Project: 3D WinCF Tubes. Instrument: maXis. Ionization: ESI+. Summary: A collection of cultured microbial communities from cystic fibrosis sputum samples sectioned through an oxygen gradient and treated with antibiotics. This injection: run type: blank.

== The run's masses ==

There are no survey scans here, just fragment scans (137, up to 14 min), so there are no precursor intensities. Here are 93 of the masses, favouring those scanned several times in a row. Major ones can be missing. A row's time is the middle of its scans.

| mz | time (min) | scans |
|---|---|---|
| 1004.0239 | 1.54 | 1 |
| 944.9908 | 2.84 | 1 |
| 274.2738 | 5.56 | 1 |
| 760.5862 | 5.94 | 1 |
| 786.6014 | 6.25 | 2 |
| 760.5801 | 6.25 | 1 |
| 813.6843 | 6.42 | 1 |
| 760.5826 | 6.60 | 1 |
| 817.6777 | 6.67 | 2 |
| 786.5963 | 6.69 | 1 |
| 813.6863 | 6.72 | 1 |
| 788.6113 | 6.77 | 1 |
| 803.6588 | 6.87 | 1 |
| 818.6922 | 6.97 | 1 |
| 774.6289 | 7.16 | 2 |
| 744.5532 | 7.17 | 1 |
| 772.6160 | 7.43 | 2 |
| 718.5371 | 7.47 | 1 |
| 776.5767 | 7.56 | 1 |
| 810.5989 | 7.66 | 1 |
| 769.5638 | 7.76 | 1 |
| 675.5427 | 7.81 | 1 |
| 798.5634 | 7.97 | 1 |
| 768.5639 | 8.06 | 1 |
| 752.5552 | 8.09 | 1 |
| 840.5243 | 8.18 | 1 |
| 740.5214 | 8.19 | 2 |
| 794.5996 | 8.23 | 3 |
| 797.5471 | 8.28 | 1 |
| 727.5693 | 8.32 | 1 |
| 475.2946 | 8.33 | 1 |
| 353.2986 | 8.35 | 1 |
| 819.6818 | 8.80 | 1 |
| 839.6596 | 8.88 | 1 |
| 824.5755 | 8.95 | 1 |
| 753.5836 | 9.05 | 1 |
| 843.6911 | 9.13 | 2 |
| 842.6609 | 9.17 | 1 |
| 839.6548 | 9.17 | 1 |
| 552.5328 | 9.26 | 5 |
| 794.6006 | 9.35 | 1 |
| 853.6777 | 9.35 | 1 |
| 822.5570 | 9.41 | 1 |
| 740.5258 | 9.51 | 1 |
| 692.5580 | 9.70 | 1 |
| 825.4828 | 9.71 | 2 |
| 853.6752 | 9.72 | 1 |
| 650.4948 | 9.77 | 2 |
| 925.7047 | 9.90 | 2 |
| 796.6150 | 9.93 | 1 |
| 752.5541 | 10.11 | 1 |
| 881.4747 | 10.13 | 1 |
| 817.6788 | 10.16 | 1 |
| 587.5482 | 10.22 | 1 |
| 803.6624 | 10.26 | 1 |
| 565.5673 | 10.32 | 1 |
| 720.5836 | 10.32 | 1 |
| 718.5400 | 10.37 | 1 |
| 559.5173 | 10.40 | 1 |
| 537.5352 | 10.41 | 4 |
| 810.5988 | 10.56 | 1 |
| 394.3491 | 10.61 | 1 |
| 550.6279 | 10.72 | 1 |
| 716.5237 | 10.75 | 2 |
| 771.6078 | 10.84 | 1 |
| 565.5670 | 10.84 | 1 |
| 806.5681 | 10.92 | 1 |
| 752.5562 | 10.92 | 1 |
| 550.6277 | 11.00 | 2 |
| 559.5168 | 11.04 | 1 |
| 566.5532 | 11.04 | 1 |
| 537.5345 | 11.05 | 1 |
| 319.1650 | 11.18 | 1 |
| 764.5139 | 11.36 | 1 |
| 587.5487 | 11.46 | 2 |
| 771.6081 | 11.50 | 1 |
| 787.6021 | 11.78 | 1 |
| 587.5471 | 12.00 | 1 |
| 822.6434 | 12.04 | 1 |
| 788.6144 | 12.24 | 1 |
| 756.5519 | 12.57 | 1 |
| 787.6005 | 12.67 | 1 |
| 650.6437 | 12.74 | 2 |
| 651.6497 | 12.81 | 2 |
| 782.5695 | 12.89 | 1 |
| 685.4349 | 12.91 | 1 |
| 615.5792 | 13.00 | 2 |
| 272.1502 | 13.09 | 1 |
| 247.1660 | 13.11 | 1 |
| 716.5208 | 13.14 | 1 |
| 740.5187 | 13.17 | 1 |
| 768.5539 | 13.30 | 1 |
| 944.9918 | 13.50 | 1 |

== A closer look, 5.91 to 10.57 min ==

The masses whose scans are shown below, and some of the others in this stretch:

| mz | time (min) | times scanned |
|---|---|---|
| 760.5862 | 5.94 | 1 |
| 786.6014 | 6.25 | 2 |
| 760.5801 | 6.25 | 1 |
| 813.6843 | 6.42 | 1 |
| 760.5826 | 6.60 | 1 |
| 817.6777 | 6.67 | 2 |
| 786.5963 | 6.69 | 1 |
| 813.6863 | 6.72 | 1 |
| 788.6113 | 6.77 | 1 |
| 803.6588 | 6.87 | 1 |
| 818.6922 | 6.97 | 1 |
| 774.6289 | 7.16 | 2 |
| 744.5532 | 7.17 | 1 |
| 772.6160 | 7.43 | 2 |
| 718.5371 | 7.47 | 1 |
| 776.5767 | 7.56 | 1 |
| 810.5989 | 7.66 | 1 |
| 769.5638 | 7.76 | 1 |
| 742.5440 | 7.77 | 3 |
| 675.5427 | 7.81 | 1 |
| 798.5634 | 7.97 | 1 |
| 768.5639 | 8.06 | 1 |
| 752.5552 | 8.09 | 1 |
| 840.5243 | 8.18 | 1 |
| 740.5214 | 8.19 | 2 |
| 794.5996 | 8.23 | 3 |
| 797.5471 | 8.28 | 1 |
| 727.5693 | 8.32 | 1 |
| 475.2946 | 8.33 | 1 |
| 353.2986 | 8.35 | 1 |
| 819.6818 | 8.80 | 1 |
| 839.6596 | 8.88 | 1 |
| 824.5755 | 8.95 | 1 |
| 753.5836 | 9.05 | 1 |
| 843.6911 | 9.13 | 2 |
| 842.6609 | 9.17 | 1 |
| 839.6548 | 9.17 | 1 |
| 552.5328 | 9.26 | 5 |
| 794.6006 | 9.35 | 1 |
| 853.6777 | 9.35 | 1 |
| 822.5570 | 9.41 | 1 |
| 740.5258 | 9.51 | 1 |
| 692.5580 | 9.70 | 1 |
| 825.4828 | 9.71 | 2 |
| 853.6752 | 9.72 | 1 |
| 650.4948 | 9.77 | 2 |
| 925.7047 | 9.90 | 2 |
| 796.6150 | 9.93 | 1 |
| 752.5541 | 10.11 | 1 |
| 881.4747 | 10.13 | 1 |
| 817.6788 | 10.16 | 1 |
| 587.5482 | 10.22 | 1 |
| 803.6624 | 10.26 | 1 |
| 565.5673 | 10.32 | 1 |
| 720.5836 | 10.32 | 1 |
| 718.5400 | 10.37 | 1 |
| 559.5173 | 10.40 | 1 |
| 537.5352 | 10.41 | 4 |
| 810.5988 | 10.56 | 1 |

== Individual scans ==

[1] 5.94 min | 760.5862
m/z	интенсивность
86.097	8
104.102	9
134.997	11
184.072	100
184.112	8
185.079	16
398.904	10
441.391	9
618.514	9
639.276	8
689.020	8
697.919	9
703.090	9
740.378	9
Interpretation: Probably PC 34:1, C42H82NO8P, as [M+H]+. Estimated probability 0.74.
Peaks:
- 441.391: C27H53O4+
- 184.112: C13H14N+
- 86.097: C5H12N+

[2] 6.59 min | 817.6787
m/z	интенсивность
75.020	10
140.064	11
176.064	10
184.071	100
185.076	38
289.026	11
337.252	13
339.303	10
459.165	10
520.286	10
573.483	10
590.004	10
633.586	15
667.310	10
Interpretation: Probably PC O-38:2, C46H90NO7P, as [M+NH4]+. Estimated probability 0.74.
Peaks:
- 633.586: C40H77N2O3+
- 339.303: C25H39+

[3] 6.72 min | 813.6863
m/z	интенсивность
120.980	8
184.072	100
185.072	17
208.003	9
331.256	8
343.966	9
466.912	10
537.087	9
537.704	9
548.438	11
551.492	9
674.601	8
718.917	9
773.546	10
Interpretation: Tentative composition C47H94N2O6P+. Estimated probability 0.57.
Peaks:
- 548.438: C30H63NO5P+

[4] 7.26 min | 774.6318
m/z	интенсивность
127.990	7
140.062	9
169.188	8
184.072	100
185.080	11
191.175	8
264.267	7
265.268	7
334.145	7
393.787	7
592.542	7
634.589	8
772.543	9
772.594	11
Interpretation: Tentatively the lipid PC O-36:1 (C44H88NO7P, [M+H]+). This scan alone may not settle the call. Estimated probability 0.59.
Peaks:
- 634.589: C37H81NO4P+
- 264.267: C18H34N+
- 185.080: C9H13O4+

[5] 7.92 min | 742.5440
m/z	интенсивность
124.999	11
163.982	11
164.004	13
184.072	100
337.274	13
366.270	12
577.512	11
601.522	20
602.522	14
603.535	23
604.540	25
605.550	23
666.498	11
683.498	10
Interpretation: Tentative composition C41H77NO8P+. This scan alone may not settle the call. Estimated probability 0.82.
Peaks:
- 683.498: C39H72O7P+ (loss of C2H5NO)
- 605.550: C39H73O4+
- 603.535: C39H71O4+
- 602.522: C35H73NO4P+
- 601.522: C39H69O4+
- 337.274: C21H37O3+
- 124.999: C2H6O4P+

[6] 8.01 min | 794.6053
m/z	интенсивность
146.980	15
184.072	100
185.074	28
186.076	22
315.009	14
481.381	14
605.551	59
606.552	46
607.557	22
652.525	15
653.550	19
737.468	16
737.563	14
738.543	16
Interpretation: Probably PC O-38:5, C46H84NO7P, as [M+H]+. Estimated probability 0.73.
Peaks:
- 738.543: C42H77NO7P+ (loss of C4H8)
- 652.525: C35H75NO7P+
- 606.552: C35H77NO4P+
- 605.551: C39H73O4+
- 481.381: C29H54O3P+

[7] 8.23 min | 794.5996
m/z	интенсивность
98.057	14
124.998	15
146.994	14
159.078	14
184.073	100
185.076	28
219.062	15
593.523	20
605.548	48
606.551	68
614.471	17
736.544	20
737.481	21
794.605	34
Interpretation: Tentatively the lipid PC O-38:5 (C46H84NO7P, [M+H]+). This scan alone may not settle the call. Estimated probability 0.51.
Peaks:
- 794.605: C46H85NO7P+ precursor
- 606.551: C35H77NO4P+
- 605.548: C39H73O4+
- 219.062: C5H16O7P+
- 124.998: C2H6O4P+

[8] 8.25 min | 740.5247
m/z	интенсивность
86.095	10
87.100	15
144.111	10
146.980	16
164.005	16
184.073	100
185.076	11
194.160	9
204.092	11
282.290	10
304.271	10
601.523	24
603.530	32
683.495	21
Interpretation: Tentative composition C41H75NO8P+. Estimated probability 0.79.
Peaks:
- 683.495: C39H72O7P+ (loss of C2H3NO)
- 603.530: C39H71O4+
- 86.095: C5H12N+

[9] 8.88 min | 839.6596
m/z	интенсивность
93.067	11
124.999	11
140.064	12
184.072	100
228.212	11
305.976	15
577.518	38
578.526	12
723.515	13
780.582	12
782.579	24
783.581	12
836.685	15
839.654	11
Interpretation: Tentative composition C48H92N2O7P+. This scan alone may not settle the call. Estimated probability 0.69.
Peaks:
- 839.654: C48H92N2O7P+ precursor
- 780.582: C45H83NO7P+ (loss of C3H9N)
- 578.526: C33H73NO4P+

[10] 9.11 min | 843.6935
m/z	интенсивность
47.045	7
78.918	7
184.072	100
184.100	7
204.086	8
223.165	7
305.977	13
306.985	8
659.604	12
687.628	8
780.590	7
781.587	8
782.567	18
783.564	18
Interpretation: Probably PC O-40:3, C48H92NO7P, as [M+NH4]+. Estimated probability 0.74.
Peaks:
- 223.165: C9H23N2O4+

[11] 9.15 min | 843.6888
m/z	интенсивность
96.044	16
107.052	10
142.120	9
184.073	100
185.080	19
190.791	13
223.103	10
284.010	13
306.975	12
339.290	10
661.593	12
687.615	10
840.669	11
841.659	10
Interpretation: Tentatively the lipid PC O-40:3 (C48H92NO7P, [M+NH4]+). This scan alone may not settle the call. Estimated probability 0.69.
Peaks:
- 185.080: C9H13O4+
- 96.044: C5H6NO+

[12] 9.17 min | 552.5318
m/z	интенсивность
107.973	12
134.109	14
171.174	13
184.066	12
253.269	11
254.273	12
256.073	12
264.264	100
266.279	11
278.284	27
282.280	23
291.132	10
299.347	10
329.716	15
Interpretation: Tentative composition C35H70NO3+. Some main peaks are unassigned, so the spectrum may be mixed.

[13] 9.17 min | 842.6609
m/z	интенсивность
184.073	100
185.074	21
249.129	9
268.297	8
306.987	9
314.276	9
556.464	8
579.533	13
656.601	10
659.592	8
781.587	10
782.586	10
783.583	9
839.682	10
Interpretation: Ion C48H93NO8P+, likely [M+H]+ of C48H92NO8P; structure open. Estimated probability 0.85. Likely class: Glycerophospholipids.
Peaks:
- 783.583: C45H84O8P+ (loss of C3H9N)
- 579.533: C37H71O4+
- 268.297: C18H38N+

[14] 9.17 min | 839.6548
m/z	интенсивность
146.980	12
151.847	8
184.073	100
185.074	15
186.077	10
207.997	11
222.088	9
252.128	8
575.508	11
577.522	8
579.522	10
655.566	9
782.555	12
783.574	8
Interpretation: Tentatively the lipid PC O-40:5 (C48H88NO7P, [M+NH4]+). This scan alone may not settle the call. Estimated probability 0.66.
Peaks:
- 655.566: C43H75O4+
- 222.088: C8H17NO4P+

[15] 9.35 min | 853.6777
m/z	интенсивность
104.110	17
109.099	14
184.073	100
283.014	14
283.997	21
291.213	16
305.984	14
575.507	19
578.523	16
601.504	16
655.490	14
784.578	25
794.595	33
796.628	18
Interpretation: Tentative composition C49H94N2O7P+. This scan alone may not settle the call.

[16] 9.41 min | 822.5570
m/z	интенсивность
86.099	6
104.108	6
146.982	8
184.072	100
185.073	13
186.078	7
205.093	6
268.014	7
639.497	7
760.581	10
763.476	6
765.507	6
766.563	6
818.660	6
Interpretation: Tentatively the lipid PC 38:6;O (C46H80NO9P, [M+H]+). This scan alone may not settle the call. Estimated probability 0.65.
Peaks:
- 765.507: C43H74O9P+ (loss of C3H7N)

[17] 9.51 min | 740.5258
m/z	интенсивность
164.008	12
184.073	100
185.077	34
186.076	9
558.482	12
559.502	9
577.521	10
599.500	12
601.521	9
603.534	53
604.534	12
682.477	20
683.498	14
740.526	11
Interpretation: Tentative composition C41H75NO8P+. Estimated probability 0.74.
Peaks:
- 740.526: C41H75NO8P+ precursor
- 683.498: C39H72O7P+ (loss of C2H3NO)
- 682.477: C38H69NO7P+ (loss of C3H6O)
- 603.534: C39H71O4+
- 601.521: C39H69O4+
- 599.500: C39H67O4+

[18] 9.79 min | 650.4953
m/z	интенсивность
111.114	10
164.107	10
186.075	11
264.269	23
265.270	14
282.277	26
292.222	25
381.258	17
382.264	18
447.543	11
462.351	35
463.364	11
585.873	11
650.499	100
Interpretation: Tentative composition C36H69NNaO7+. Another ion of the same compound would help confirm this.

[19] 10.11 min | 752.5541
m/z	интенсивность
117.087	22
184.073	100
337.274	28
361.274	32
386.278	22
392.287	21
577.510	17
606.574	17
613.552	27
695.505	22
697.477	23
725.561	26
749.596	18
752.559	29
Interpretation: Tentative composition C43H79NO7P+. This scan alone may not settle the call. Estimated probability 0.73.
Peaks:
- 752.559: C43H79NO7P+ precursor
- 613.552: C41H73O3+
- 386.278: C21H41NO3P+
- 361.274: C23H37O3+
- 337.274: C21H37O3+

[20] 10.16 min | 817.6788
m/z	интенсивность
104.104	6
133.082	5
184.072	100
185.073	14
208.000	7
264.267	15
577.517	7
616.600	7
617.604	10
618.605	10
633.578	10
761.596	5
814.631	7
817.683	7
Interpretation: Ion C46H94N2O7P+, likely [M+NH4]+ of C46H90NO7P; structure open. Estimated probability 0.74.
Peaks:
- 817.683: C46H94N2O7P+ precursor
- 616.600: C41H78NO2+
- 264.267: C18H34N+

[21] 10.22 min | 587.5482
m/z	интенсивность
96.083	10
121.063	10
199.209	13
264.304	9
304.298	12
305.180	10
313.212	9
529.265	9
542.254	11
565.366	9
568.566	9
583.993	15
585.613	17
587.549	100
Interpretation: Ion formula C36H72N2NaO2+; adduct and structure open. Another ion of the same compound would help confirm this.

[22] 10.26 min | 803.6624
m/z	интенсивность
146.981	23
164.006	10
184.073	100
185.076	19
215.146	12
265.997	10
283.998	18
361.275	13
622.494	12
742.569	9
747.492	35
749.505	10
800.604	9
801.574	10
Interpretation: Probably SM 40:0;O4, C45H93N2O8P, as [M+H-H2O]+.

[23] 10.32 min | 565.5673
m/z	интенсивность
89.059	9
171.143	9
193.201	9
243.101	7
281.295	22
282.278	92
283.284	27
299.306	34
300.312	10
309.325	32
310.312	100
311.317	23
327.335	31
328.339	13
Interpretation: Likely N-[2-(hexadecanoylamino)ethyl]octadecanamide, CCCCCCCCCCCCCCCCCC(=O)NCCNC(=O)CCCCCCCCCCCCCCC or a close isomer (C36H72N2O2, [M+H]+). Estimated probability 0.70.
Peaks:
- 327.335: C20H43N2O+
- 310.312: C20H40NO+
- 309.325: C20H41N2+
- 299.306: C18H39N2O+
- 282.278: C18H36NO+
- 281.295: C18H37N2+

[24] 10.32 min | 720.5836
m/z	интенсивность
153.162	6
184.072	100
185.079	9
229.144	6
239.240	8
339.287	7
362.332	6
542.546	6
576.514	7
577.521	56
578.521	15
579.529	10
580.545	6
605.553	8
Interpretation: Tentatively the lipid PC O-32:0 (C40H82NO7P, [M+H]+). Estimated probability 0.57.
Peaks:
- 605.553: C39H73O4+
- 578.521: C33H73NO4P+
- 577.521: C37H69O4+
- 542.546: C34H72NO3+
- 339.287: C21H39O3+
- 229.144: C12H21O4+
- 185.079: C9H13O4+
- 153.162: C11H21+

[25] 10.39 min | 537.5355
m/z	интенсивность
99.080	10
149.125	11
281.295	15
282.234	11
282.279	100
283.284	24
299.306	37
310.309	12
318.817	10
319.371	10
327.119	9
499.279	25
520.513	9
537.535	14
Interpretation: Tentative composition C34H69N2O2+. Estimated probability 0.80.
Peaks:
- 537.535: C34H69N2O2+ precursor
- 310.309: C20H40NO+
- 299.306: C18H39N2O+
- 282.279: C18H36NO+
- 281.295: C18H37N2+
- 99.080: C6H11O+
Structure candidates for C34H68N2O2 [M+H]+, most likely first:
- N-[2-(hexadecanoylamino)ethyl]hexadecanamide, CCCCCCCCCCCCCCCC(=O)NCCNC(=O)CCCCCCCCCCCCCCC: 20%
- 2-hexyl-N-[2-(2-hexyldecanoylamino)ethyl]decanamide, CCCCCCCCC(CCCCCC)C(=O)NCCNC(=O)C(CCCCCC)CCCCCCCC: 4%
- none of these: 76%

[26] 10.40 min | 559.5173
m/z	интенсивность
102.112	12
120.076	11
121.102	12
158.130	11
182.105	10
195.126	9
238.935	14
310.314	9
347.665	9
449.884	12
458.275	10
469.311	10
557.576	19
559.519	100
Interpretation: Tentative composition C34H68N2NaO2+. Another ion of the same compound would help confirm this.

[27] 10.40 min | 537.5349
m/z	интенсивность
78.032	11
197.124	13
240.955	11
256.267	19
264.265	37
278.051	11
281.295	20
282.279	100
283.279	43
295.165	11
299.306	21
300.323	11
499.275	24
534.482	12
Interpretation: Tentative composition C34H69N2O2+. This scan alone may not settle the call. Some main peaks are unassigned, so the spectrum may be mixed.

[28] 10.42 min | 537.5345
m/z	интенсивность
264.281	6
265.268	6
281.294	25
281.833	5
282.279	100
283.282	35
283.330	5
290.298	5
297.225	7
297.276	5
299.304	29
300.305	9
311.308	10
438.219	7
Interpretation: Tentatively N-[2-(hexadecanoylamino)ethyl]hexadecanamide, CCCCCCCCCCCCCCCC(=O)NCCNC(=O)CCCCCCCCCCCCCCC or a related isomer (C34H68N2O2, [M+H]+). This scan alone may not settle the call. Estimated probability 0.50.
Peaks:
- 299.304: C18H39N2O+
- 297.276: C19H37O2+
- 282.279: C18H36NO+
- 281.294: C18H37N2+
Structure candidates for C34H68N2O2 [M+H]+, most likely first:
- N-[2-(hexadecanoylamino)ethyl]hexadecanamide, CCCCCCCCCCCCCCCC(=O)NCCNC(=O)CCCCCCCCCCCCCCC: 32%
- none of these: 68%

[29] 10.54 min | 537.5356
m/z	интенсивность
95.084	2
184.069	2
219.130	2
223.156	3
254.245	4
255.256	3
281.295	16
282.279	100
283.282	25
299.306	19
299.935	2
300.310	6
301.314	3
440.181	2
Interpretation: Tentatively N-[2-(hexadecanoylamino)ethyl]hexadecanamide, CCCCCCCCCCCCCCCC(=O)NCCNC(=O)CCCCCCCCCCCCCCC or a related isomer (C34H68N2O2, [M+H]+). Estimated probability 0.65.
Peaks:
- 299.306: C18H39N2O+
- 282.279: C18H36NO+
- 281.295: C18H37N2+

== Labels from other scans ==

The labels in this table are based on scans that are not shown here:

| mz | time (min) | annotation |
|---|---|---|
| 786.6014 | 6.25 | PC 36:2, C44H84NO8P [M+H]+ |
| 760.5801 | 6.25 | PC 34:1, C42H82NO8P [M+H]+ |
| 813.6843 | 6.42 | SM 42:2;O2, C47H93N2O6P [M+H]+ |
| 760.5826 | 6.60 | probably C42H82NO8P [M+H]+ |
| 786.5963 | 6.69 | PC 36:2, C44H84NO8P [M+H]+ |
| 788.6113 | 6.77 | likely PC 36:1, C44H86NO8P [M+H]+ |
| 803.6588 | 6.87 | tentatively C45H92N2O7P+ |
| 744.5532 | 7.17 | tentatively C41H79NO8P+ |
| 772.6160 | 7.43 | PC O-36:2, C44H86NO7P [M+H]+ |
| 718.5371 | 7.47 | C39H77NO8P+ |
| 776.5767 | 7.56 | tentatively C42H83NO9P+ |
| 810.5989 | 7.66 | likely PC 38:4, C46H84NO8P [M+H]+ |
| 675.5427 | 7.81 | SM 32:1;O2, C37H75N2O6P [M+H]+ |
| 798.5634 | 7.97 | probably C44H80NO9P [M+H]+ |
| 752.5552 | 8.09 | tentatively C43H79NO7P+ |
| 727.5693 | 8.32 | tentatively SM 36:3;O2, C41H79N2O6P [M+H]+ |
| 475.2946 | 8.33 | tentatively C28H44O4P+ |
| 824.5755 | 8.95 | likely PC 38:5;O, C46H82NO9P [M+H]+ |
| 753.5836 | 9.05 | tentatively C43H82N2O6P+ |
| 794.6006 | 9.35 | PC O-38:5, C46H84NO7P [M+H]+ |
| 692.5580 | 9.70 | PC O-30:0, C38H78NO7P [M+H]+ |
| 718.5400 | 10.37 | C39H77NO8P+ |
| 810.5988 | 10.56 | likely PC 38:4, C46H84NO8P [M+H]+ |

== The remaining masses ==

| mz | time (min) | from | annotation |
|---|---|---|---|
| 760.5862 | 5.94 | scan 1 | likely PC 34:1, C42H82NO8P [M+H]+ |
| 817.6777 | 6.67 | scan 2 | likely PC O-38:2, C46H90NO7P [M+NH4]+ |
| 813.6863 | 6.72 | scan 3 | tentatively C47H94N2O6P+ |
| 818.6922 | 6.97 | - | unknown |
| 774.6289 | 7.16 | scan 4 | tentatively PC O-36:1, C44H88NO7P [M+H]+ |
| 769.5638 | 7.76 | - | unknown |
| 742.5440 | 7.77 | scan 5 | tentatively C41H77NO8P+ |
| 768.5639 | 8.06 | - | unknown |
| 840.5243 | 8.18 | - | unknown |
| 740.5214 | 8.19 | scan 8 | tentatively C41H75NO8P+ |
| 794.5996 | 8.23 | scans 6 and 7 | likely PC O-38:5, C46H84NO7P [M+H]+ |
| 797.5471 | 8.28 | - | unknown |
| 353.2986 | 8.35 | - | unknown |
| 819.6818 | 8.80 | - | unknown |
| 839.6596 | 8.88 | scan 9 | tentatively C48H92N2O7P+ |
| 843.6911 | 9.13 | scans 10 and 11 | likely PC O-40:3, C48H92NO7P [M+NH4]+ |
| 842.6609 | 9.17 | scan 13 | probably C48H92NO8P [M+H]+ |
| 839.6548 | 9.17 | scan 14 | tentatively PC O-40:5, C48H88NO7P [M+NH4]+ |
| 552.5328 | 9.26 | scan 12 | tentatively C35H70NO3+ (the spectrum may be mixed) |
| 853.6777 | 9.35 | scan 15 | tentatively C49H94N2O7P+ |
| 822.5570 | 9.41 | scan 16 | tentatively PC 38:6;O, C46H80NO9P [M+H]+ |
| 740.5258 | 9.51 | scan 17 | tentatively C41H75NO8P+ |
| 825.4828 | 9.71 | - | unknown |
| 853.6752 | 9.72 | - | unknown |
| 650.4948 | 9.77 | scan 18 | tentatively C36H69NNaO7+ |
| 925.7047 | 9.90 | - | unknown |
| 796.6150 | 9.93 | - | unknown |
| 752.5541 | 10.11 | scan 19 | tentatively C43H79NO7P+ |
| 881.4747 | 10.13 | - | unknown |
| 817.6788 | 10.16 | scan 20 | probably C46H90NO7P [M+NH4]+ |
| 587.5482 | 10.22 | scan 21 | probably C36H72N2NaO2+ |
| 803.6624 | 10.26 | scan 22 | likely SM 40:0;O4, C45H93N2O8P [M+H-H2O]+ |
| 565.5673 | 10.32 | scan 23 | likely N-[2-(hexadecanoylamino)ethyl]octadecanamide or an isomer, C36H72N2O2 [M+H]+, usually a lab contaminant |
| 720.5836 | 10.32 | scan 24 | tentatively PC O-32:0, C40H82NO7P [M+H]+ |
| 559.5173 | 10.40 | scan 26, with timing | probably [M+Na]+ of the molecule that gives 537.5352 (tentatively N-[2-(hexadecanoylamino)ethyl]hexadecanamide or an isomer), usually a lab contaminant |
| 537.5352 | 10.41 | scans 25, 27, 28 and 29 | tentatively N-[2-(hexadecanoylamino)ethyl]hexadecanamide or an isomer, C34H68N2O2 [M+H]+, usually a lab contaminant |

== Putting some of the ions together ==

- At 10.41 min, 2 masses probably come from one molecule, tentatively N-[2-(hexadecanoylamino)ethyl]hexadecanamide or an isomer (C34H68N2O2), usually a lab contaminant: 537.5352 [M+H]+ and 559.5173 [M+Na]+.